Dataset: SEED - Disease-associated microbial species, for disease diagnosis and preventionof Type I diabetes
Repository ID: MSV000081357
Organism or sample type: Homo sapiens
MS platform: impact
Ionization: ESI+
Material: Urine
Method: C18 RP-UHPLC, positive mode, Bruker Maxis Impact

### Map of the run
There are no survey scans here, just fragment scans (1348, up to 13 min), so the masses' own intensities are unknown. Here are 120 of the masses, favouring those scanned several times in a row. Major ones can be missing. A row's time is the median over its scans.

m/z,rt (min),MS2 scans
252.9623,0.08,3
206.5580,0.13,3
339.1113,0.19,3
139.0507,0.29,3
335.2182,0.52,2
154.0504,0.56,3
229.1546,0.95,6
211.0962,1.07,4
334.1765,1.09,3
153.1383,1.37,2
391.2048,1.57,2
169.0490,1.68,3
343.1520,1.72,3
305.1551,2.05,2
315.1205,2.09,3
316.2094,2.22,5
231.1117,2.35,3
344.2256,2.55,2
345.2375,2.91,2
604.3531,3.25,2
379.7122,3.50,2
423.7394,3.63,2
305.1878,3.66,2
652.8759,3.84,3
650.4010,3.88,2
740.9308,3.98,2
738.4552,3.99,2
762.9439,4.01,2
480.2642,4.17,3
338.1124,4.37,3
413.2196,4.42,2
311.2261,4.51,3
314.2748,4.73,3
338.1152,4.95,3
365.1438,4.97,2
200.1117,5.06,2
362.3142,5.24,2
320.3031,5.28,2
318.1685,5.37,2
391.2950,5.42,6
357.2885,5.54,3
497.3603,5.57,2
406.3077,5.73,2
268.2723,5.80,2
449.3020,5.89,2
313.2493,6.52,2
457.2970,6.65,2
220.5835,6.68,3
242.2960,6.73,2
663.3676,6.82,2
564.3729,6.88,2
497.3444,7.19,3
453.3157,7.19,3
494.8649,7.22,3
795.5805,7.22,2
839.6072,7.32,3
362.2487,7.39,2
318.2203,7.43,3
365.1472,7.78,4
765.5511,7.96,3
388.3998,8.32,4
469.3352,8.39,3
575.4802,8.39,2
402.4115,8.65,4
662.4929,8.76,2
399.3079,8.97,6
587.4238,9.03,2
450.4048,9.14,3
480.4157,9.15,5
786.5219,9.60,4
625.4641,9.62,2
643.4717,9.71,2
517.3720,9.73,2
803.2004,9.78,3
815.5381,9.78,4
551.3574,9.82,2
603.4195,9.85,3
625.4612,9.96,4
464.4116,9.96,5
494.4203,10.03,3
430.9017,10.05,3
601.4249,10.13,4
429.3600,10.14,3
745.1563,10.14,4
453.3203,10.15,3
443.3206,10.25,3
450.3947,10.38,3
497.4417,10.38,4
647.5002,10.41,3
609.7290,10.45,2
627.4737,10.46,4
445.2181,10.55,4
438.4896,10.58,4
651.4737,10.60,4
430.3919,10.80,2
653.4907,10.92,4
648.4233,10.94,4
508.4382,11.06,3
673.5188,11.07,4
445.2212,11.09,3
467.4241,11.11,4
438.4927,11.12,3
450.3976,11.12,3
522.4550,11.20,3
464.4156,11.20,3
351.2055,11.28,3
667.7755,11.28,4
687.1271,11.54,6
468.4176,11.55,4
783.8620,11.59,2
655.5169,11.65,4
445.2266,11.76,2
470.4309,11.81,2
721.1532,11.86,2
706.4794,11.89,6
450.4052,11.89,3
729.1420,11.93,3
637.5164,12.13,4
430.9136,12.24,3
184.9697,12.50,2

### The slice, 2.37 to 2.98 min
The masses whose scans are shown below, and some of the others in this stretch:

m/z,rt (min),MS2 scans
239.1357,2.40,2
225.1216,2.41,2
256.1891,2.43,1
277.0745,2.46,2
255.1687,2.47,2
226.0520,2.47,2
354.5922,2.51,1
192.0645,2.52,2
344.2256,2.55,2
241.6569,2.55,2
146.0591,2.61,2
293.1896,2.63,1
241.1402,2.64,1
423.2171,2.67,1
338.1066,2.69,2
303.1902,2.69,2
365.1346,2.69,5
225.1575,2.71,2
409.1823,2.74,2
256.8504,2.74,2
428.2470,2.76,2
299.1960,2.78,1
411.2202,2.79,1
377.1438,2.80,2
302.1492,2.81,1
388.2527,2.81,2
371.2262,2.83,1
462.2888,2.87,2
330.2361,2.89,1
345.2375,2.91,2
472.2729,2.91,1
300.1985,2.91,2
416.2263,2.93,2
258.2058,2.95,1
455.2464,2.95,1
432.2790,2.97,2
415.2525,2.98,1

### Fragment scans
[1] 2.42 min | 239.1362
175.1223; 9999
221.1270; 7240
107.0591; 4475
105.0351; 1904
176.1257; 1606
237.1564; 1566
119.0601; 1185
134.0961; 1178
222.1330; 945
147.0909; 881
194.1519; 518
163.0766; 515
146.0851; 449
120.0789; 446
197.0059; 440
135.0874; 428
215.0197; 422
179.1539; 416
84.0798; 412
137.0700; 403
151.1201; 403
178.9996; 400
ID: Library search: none. Tentative formulas, best first: C10H20N2NaO3+, score 0.24. Mass differences fit H2O to 221.1270.

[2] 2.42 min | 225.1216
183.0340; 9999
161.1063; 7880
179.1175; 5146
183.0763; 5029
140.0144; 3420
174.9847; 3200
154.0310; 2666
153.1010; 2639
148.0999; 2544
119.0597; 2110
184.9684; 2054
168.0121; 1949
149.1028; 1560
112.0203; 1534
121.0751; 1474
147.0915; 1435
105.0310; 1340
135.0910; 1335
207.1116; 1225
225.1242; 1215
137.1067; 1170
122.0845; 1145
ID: Best ion formula, uncertain: C11H17N2O3+. Confidence 0.53.
Peak formulas, by exact mass: 105.0310 C2H5N2O3+ | 119.0597 C7H7N2+ | 121.0751 C7H9N2+ | 135.0910 C8H11N2+ | 137.1067 C8H13N2+ | 147.0915 C9H11N2+ | 153.1010 C8H13N2O+ | 161.1063 C10H13N2+ | 179.1175 C10H15N2O+ | 183.0763 C8H11N2O3+ | 207.1116 C11H15N2O2+ | 225.1242 C11H17N2O3+ precursor

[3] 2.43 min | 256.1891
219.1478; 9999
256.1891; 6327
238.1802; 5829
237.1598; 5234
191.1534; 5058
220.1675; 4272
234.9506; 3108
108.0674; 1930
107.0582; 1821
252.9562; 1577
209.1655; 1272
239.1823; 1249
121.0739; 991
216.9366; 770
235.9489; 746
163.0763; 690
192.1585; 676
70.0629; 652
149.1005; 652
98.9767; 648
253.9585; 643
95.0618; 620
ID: Best ion formula, uncertain: C14H26NO3+. A better scan would help confirm this.

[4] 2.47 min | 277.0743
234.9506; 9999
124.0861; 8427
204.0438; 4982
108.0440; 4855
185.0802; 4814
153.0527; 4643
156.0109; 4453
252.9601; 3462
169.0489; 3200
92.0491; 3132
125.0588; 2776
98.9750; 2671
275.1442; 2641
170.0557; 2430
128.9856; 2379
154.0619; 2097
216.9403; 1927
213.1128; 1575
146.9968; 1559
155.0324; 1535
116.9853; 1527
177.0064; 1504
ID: Best ion formula, uncertain: C12H13N4O2S+. Confidence 0.53.
Peak formulas, by exact mass: 92.0491 C6H6N+ | 108.0440 C6H6NO+ | 124.0861 C6H10N3+ | 125.0588 C7H9O2+ | 154.0619 C6H8N3O2+ | 156.0109 C6H6NO2S+ | 169.0489 C9H5N4+ | 185.0802 C10H9N4+ | 213.1128 C12H13N4+

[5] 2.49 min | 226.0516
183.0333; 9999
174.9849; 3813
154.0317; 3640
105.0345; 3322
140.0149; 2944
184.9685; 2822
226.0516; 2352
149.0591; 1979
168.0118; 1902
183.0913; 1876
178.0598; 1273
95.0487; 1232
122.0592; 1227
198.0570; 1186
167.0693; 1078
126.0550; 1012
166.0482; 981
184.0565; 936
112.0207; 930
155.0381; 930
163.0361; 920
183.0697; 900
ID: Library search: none. Tentative formulas, best first: C10H12NO3S+, score 0.28. Mass differences fit CO to 198.0570.

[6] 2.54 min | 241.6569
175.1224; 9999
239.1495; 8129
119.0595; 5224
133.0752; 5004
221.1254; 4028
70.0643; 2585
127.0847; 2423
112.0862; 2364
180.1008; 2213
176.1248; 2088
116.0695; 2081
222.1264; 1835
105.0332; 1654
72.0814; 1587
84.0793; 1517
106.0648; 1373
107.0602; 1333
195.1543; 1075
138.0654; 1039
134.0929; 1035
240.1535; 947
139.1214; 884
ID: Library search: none. Formula: undetermined.

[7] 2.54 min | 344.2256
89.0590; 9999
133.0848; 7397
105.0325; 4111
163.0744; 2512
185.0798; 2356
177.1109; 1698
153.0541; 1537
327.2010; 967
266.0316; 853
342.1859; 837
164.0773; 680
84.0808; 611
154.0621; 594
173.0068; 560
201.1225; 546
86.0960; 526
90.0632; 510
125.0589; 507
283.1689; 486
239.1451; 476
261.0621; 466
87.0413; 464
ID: [M+NH4]+ of C14H30O8, probably heptaethylene glycol, OCCOCCOCCOCCOCCOCCOCCO. Confidence 0.81. Likely class: Organooxygen compounds.
Peak formulas, by exact mass: 89.0590 C4H9O2+ from *CCOCCO | 105.0325 C7H5O+ | 125.0589 C7H9O2+ | 133.0848 C6H13O3+ from *CCOCCOCCO | 153.0541 C8H9O3+ | 163.0744 C10H11O2+ | 177.1109 C8H17O4+ from *CCOCCOCCOCCO | 185.0798 C9H13O4+ | 327.2010 C14H31O8+
Structure candidates for C14H30O8 [M+NH4]+, most likely first: heptaethylene glycol, OCCOCCOCCOCCOCCOCCOCCO, p=0.81 | something else, p=0.19

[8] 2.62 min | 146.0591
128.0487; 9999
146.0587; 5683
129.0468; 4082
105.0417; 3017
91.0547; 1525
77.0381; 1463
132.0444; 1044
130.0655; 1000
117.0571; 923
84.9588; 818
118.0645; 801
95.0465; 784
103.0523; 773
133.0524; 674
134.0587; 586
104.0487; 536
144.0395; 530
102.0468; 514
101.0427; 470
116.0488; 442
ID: The ion is C9H8NO+. Confidence 1.00.
Peak formulas, by exact mass: 77.0381 C6H5+ | 91.0547 C7H7+ | 103.0523 C8H7+ | 104.0487 C7H6N+ | 116.0488 C8H6N+ | 118.0645 C8H8N+ | 128.0487 C9H6N+ | 132.0444 C8H6NO+ | 146.0587 C9H8NO+ precursor

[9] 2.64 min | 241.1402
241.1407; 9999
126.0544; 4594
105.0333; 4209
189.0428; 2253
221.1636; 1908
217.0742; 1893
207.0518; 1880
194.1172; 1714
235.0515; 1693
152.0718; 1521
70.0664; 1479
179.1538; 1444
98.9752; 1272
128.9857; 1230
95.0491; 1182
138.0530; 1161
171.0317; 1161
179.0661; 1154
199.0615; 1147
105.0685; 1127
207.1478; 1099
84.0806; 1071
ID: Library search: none. Formula: undetermined. Low-mass fragments fit 84.0806 C5H10N+, 70.0664 C4H8N+. Often a marker: 84.0806 (lysine or pipecolate immonium), 70.0664 (proline immonium); isomers are possible.

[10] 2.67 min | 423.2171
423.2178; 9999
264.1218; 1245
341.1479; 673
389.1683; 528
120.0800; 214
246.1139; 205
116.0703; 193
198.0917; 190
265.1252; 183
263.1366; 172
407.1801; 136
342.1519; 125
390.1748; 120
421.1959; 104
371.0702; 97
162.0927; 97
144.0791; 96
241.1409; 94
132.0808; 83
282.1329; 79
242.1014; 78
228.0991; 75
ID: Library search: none. Formula: undetermined. Low-mass fragments fit 116.0703 C5H10NO2+.

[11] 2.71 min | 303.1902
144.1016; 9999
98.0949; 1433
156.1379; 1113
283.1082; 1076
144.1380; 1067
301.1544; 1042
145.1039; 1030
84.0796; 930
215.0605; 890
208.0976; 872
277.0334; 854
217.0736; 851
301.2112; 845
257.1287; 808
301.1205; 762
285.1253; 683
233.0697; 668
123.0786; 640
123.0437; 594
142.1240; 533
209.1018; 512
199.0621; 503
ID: Best ion formula, uncertain: C14H27N2O5+. A better scan would help confirm this. Confidence 0.69.
Peak formulas, by exact mass: 84.0796 C5H10N+ | 98.0949 C6H12N+ | 123.0437 C7H7O2+ | 123.0786 C8H11O+ | 142.1240 C8H16NO+ | 144.1016 C7H14NO2+ | 144.1380 C8H18NO+ | 156.1379 C9H18NO+ | 208.0976 C11H14NO3+

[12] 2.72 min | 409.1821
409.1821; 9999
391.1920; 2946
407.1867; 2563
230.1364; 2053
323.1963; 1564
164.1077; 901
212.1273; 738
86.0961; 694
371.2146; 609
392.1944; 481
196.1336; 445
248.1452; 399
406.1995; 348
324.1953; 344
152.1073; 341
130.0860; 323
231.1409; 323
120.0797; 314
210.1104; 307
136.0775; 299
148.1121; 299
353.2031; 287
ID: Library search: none. Formula: undetermined. Low-mass fragments fit 86.0961 C5H12N+. Often a marker: 86.0961 (leucine or isoleucine immonium); isomers are possible.

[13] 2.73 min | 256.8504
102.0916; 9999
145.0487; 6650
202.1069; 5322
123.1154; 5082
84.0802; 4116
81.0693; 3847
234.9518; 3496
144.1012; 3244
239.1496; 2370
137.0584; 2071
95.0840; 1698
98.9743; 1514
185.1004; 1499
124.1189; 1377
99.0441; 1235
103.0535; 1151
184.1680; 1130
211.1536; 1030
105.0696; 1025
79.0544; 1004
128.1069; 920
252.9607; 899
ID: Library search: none. Formula: undetermined.

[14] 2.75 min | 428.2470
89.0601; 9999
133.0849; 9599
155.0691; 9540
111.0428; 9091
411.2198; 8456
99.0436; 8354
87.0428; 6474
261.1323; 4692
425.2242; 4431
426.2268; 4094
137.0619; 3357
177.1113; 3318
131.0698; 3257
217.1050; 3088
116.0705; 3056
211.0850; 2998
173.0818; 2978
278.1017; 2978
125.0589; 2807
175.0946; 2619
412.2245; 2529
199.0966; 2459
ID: The ion is C18H38NO10+. Confidence 0.99.
Peak formulas, by exact mass: 87.0428 C4H7O2+ | 89.0601 C4H9O2+ | 99.0436 C5H7O2+ | 111.0428 C6H7O2+ | 125.0589 C7H9O2+ | 131.0698 C6H11O3+ | 133.0849 C6H13O3+ | 155.0691 C8H11O3+ | 173.0818 C8H13O4+ | 175.0946 C8H15O4+ | 177.1113 C8H17O4+ | 199.0966 C10H15O4+ | 217.1050 C10H17O5+ | 411.2198 C18H35O10+

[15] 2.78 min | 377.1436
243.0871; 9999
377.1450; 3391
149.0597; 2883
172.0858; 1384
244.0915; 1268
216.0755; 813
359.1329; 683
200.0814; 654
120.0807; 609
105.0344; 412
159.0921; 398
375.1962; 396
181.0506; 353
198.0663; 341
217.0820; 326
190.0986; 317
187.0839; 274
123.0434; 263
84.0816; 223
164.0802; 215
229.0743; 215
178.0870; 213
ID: [M+H]+ of C17H20N4O6, probably Riboflavin, Cc1cc2nc3c(=O)[nH]c(=O)nc-3n(CC(O)C(O)C(O)CO)c2cc1C. Confidence 0.90. Likely class: Pteridines and derivatives.
Peak formulas, by exact mass: 105.0344 C7H5O+ | 120.0807 C8H10N+ | 149.0597 C9H9O2+ | 172.0858 C10H10N3+ | 200.0814 C11H10N3O+ | 216.0755 C11H10N3O2+ | 359.1329 C17H19N4O5+ | 377.1450 C17H21N4O6+ precursor
Structure candidates for C17H20N4O6 [M+H]+, most likely first: Riboflavin, Cc1cc2nc3c(=O)[nH]c(=O)nc-3n(CC(O)C(O)C(O)CO)c2cc1C, p=0.90 | something else, p=0.10

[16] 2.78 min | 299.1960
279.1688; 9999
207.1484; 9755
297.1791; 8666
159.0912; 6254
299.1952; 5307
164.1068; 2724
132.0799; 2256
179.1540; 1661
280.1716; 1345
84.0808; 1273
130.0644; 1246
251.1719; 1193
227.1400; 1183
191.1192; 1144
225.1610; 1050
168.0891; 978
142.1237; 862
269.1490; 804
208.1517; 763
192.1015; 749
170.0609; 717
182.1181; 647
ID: Best ion formula, uncertain: C15H27N2O4+. A better scan would help confirm this. Confidence 0.75.
Peak formulas, by exact mass: 84.0808 C5H10N+ | 130.0644 C9H8N+ | 132.0799 C9H10N+ | 142.1237 C8H16NO+ | 159.0912 C10H11N2+ | 164.1068 C10H14NO+ | 179.1540 C11H19N2+ | 182.1181 C10H16NO2+ | 207.1484 C12H19N2O+ | 225.1610 C12H21N2O2+ | 227.1400 C11H19N2O3+ | 269.1490 C13H21N2O4+ | 299.1952 C15H27N2O4+ precursor

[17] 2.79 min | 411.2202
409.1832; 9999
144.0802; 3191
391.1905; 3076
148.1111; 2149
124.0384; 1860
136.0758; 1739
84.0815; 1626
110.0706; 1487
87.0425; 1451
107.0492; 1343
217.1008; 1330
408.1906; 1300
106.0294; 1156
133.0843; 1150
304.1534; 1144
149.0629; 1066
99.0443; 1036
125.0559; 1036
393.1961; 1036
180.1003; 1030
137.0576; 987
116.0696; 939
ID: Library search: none. Formula: undetermined. Low-mass fragments fit 116.0696 C5H10NO2+, 87.0425 C4H7O2+, 84.0815 C5H10N+. Often a marker: 84.0815 (lysine or pipecolate immonium); isomers are possible.

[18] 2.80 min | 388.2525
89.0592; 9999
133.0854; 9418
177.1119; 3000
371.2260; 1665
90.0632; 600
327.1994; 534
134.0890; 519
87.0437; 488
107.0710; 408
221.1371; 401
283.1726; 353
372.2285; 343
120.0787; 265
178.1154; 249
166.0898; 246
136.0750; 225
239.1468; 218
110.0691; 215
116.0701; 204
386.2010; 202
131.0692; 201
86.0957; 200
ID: [M+NH4]+ of C16H34O9, probably Octaethylene glycol, OCCOCCOCCOCCOCCOCCOCCOCCO. Confidence 0.88. Likely class: Organooxygen compounds.
Peak formulas, by exact mass: 87.0437 C4H7O2+ | 89.0592 C4H9O2+ from *CCOCCO | 107.0710 C4H11O3+ from *OCCOCCO | 133.0854 C6H13O3+ from *CCOCCOCCO | 177.1119 C8H17O4+ from *CCOCCOCCOCCO | 327.1994 C14H31O8+ from *OCCOCCOCCOCCOCCOCCOCCO | 371.2260 C16H35O9+
Structure candidates for C16H34O9 [M+NH4]+, most likely first: Octaethylene glycol, OCCOCCOCCOCCOCCOCCOCCOCCO, p=0.88 | something else, p=0.12

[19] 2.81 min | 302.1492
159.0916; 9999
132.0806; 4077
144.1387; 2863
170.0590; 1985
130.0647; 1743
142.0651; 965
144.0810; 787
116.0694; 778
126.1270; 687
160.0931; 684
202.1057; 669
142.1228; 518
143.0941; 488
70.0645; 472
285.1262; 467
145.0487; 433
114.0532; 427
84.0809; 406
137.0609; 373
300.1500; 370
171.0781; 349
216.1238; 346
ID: [M+H]+ of C16H19N3O3; probably trp-pro, NC(Cc1c[nH]c2ccccc12)C(=O)N1CCCC1C(=O)O or a near isomer. Confidence 0.81. Likely class: Carboxylic acids and derivatives.
Peak formulas, by exact mass: 70.0645 C4H8N+ | 84.0809 C5H10N+ | 114.0532 C5H8NO2+ | 116.0694 C5H10NO2+ | 126.1270 C8H16N+ | 130.0647 C9H8N+ | 132.0806 C9H10N+ | 142.0651 C10H8N+ | 142.1228 C8H16NO+ | 144.0810 C10H10N+ | 159.0916 C10H11N2+ | 170.0590 C11H8NO+ | 285.1262 C16H17N2O3+

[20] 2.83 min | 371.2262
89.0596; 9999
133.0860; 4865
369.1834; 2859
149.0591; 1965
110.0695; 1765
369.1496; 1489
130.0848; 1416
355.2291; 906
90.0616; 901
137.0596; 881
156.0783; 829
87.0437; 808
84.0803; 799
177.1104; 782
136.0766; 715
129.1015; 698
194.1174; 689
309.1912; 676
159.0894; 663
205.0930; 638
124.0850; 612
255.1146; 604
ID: Comes out with scan 18, and together they fit one molecule, C16H34O9, as [M+NH4]+ there and [M+H]+ here. [M+H]+ of C16H34O9; best candidate, uncertain: Octaethylene glycol, OCCOCCOCCOCCOCCOCCOCCOCCO. A better scan would help confirm this. Confidence 0.64.
Peak formulas, by exact mass: 87.0437 C4H7O2+ | 89.0596 C4H9O2+ | 133.0860 C6H13O3+ | 137.0596 C8H9O2+ | 149.0591 C9H9O2+ | 177.1104 C8H17O4+ | 309.1912 C14H29O7+
Structure candidates for C16H34O9 [M+H]+, most likely first: Octaethylene glycol, OCCOCCOCCOCCOCCOCCOCCOCCO, p=0.64 | something else, p=0.36

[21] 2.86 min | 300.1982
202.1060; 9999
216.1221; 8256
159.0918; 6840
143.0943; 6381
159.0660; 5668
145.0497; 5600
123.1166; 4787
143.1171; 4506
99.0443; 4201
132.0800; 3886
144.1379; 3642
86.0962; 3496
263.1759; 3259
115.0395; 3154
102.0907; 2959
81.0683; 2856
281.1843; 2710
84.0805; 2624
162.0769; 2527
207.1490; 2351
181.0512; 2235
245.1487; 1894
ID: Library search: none. Formula: undetermined. Low-mass fragments fit 86.0962 C5H12N+, 84.0805 C5H10N+. Often a marker: 86.0962 (leucine or isoleucine immonium), 84.0805 (lysine or pipecolate immonium); isomers are possible.

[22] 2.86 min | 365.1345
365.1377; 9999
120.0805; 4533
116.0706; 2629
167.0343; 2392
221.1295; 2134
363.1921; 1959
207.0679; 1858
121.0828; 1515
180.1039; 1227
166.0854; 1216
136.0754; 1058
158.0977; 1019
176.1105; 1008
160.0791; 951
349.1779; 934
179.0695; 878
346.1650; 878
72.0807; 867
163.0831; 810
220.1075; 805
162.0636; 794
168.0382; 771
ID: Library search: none. Formula: undetermined. Low-mass fragments fit 116.0706 C5H10NO2+, 72.0807 C4H10N+.

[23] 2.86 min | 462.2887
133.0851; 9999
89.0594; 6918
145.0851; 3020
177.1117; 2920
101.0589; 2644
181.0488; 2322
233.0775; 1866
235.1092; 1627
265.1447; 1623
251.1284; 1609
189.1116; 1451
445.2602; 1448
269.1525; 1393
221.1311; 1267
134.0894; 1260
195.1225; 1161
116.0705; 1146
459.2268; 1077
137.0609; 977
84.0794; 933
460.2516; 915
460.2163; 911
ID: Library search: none. Tentative formulas, best first: C26H40NO6+, score 0.36. Mass differences fit NH3 to 445.2602. Low-mass fragments fit 116.0705 C5H10NO2+, 89.0594 C4H9O2+, 84.0794 C5H10N+. Often a marker: 89.0594 (polyethylene glycol unit); isomers are possible.

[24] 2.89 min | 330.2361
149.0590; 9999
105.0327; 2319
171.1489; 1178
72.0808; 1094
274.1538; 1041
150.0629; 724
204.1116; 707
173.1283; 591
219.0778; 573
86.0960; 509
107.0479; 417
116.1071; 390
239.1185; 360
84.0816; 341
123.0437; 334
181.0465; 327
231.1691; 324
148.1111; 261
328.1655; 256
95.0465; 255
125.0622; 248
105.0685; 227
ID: Ion C16H32N3O4+, likely [M+H]+ of C16H31N3O4; structure open. Confidence 0.91.
Peak formulas, by exact mass: 72.0808 C4H10N+ | 86.0960 C5H12N+ | 105.0327 C7H5O+ | 149.0590 C9H9O2+ | 171.1489 C9H19N2O+ | 173.1283 C8H17N2O2+
Structure candidates for C16H31N3O4 [M+H]+, most likely first: Val-Val-Ile, CCC(C)C(NC(=O)C(NC(=O)C(N)C(C)C)C(C)C)C(=O)O, p=0.07 | Val-Val-Leu, CC(C)CC(NC(=O)C(NC(=O)C(N)C(C)C)C(C)C)C(=O)O, p=0.05 | something else, p=0.88

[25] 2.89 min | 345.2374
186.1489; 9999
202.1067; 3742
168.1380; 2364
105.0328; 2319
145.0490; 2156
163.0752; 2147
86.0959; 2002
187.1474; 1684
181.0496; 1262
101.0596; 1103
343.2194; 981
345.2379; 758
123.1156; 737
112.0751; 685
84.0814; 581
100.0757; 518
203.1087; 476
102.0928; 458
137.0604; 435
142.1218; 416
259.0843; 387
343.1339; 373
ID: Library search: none. Tentative formulas, best first: C17H33N2O5+, score 0.28. Low-mass fragments fit 86.0959 C5H12N+, 84.0814 C5H10N+. Often a marker: 86.0959 (leucine or isoleucine immonium); isomers are possible.

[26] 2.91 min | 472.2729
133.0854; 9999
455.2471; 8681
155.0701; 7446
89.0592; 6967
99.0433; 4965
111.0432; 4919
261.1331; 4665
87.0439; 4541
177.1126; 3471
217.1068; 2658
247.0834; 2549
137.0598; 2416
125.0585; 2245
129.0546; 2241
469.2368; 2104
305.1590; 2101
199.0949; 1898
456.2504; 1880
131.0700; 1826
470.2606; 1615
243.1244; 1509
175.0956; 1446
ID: The ion is C20H42NO11+. Confidence 0.97.
Peak formulas, by exact mass: 87.0439 C4H7O2+ | 89.0592 C4H9O2+ | 99.0433 C5H7O2+ | 111.0432 C6H7O2+ | 125.0585 C7H9O2+ | 129.0546 C6H9O3+ | 131.0700 C6H11O3+ | 133.0854 C6H13O3+ | 137.0598 C8H9O2+ | 155.0701 C8H11O3+ | 175.0956 C8H15O4+ | 177.1126 C8H17O4+ | 199.0949 C10H15O4+ | 217.1068 C10H17O5+ | 243.1244 C12H19O5+ | 455.2471 C20H39O11+

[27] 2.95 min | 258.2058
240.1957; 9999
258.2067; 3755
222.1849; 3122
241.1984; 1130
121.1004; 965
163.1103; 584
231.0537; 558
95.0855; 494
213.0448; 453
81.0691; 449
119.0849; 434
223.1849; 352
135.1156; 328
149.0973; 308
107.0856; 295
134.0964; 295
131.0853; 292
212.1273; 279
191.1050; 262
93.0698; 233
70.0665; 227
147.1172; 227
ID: Ion C14H28NO3+, likely [M+H]+ of C14H27NO3; structure open. Confidence 0.90.
Peak formulas, by exact mass: 81.0691 C6H9+ | 95.0855 C7H11+ | 119.0849 C9H11+ | 121.1004 C9H13+ | 163.1103 C11H15O+ | 222.1849 C14H24NO+ | 240.1957 C14H26NO2+ | 258.2067 C14H28NO3+ precursor
Structure candidates for C14H27NO3 [M+H]+, most likely first: CC1NC(CCCCCCCC(=O)O)CCC1O, p=0.20 | something else, p=0.80

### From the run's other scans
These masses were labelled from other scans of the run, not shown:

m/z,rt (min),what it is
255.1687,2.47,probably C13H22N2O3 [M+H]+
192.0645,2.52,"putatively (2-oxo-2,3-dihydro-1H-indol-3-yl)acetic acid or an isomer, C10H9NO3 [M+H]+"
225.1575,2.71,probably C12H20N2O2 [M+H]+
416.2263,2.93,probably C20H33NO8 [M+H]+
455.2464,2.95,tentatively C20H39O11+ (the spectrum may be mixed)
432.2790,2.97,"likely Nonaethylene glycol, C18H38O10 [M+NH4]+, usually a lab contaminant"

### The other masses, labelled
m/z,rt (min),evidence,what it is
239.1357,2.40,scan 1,no label
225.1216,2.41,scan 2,tentatively C11H17N2O3+
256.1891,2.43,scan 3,tentatively C14H26NO3+
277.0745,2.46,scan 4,tentatively C12H13N4O2S+
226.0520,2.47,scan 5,no label
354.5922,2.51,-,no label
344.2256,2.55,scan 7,"likely heptaethylene glycol, C14H30O8 [M+NH4]+, usually a lab contaminant"
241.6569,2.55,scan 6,no label
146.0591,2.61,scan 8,C9H8NO+
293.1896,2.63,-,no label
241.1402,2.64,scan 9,no label
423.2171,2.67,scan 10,no label
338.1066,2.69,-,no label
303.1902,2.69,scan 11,tentatively C14H27N2O5+
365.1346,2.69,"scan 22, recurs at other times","no label (perhaps background, or a peak's tail)"
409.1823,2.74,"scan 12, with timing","probably [M+K]+ of the molecule that gives 388.2527 (likely Octaethylene glycol), usually a lab contaminant"
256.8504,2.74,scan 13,no label
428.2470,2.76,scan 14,C18H38NO10+
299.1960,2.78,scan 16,tentatively C15H27N2O4+
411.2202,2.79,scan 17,no label
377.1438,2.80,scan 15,"likely Riboflavin, C17H20N4O6 [M+H]+"
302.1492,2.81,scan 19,"likely trp-pro or an isomer, C16H19N3O3 [M+H]+"
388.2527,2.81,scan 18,"likely Octaethylene glycol, C16H34O9 [M+NH4]+, usually a lab contaminant"
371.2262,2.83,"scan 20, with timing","probably [M+H]+ of the molecule that gives 388.2527 (likely Octaethylene glycol), usually a lab contaminant"
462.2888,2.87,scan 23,no label
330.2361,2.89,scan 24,probably C16H31N3O4 [M+H]+
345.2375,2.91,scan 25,no label
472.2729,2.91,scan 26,C20H42NO11+
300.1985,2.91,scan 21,no label
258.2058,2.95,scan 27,probably C14H27NO3 [M+H]+
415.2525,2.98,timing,"probably [M+H]+ of the molecule that gives 432.2790 (likely Nonaethylene glycol), usually a lab contaminant"

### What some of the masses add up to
- At 2.81 min, 3 masses probably come from one molecule, likely Octaethylene glycol (C16H34O9), usually a lab contaminant: 388.2527 [M+NH4]+, 371.2262 [M+H]+ and 409.1823 [M+K]+.
- At 2.97 min, 2 masses probably come from one molecule, likely Nonaethylene glycol (C18H38O10), usually a lab contaminant: 432.2790 [M+NH4]+ and 415.2525 [M+H]+.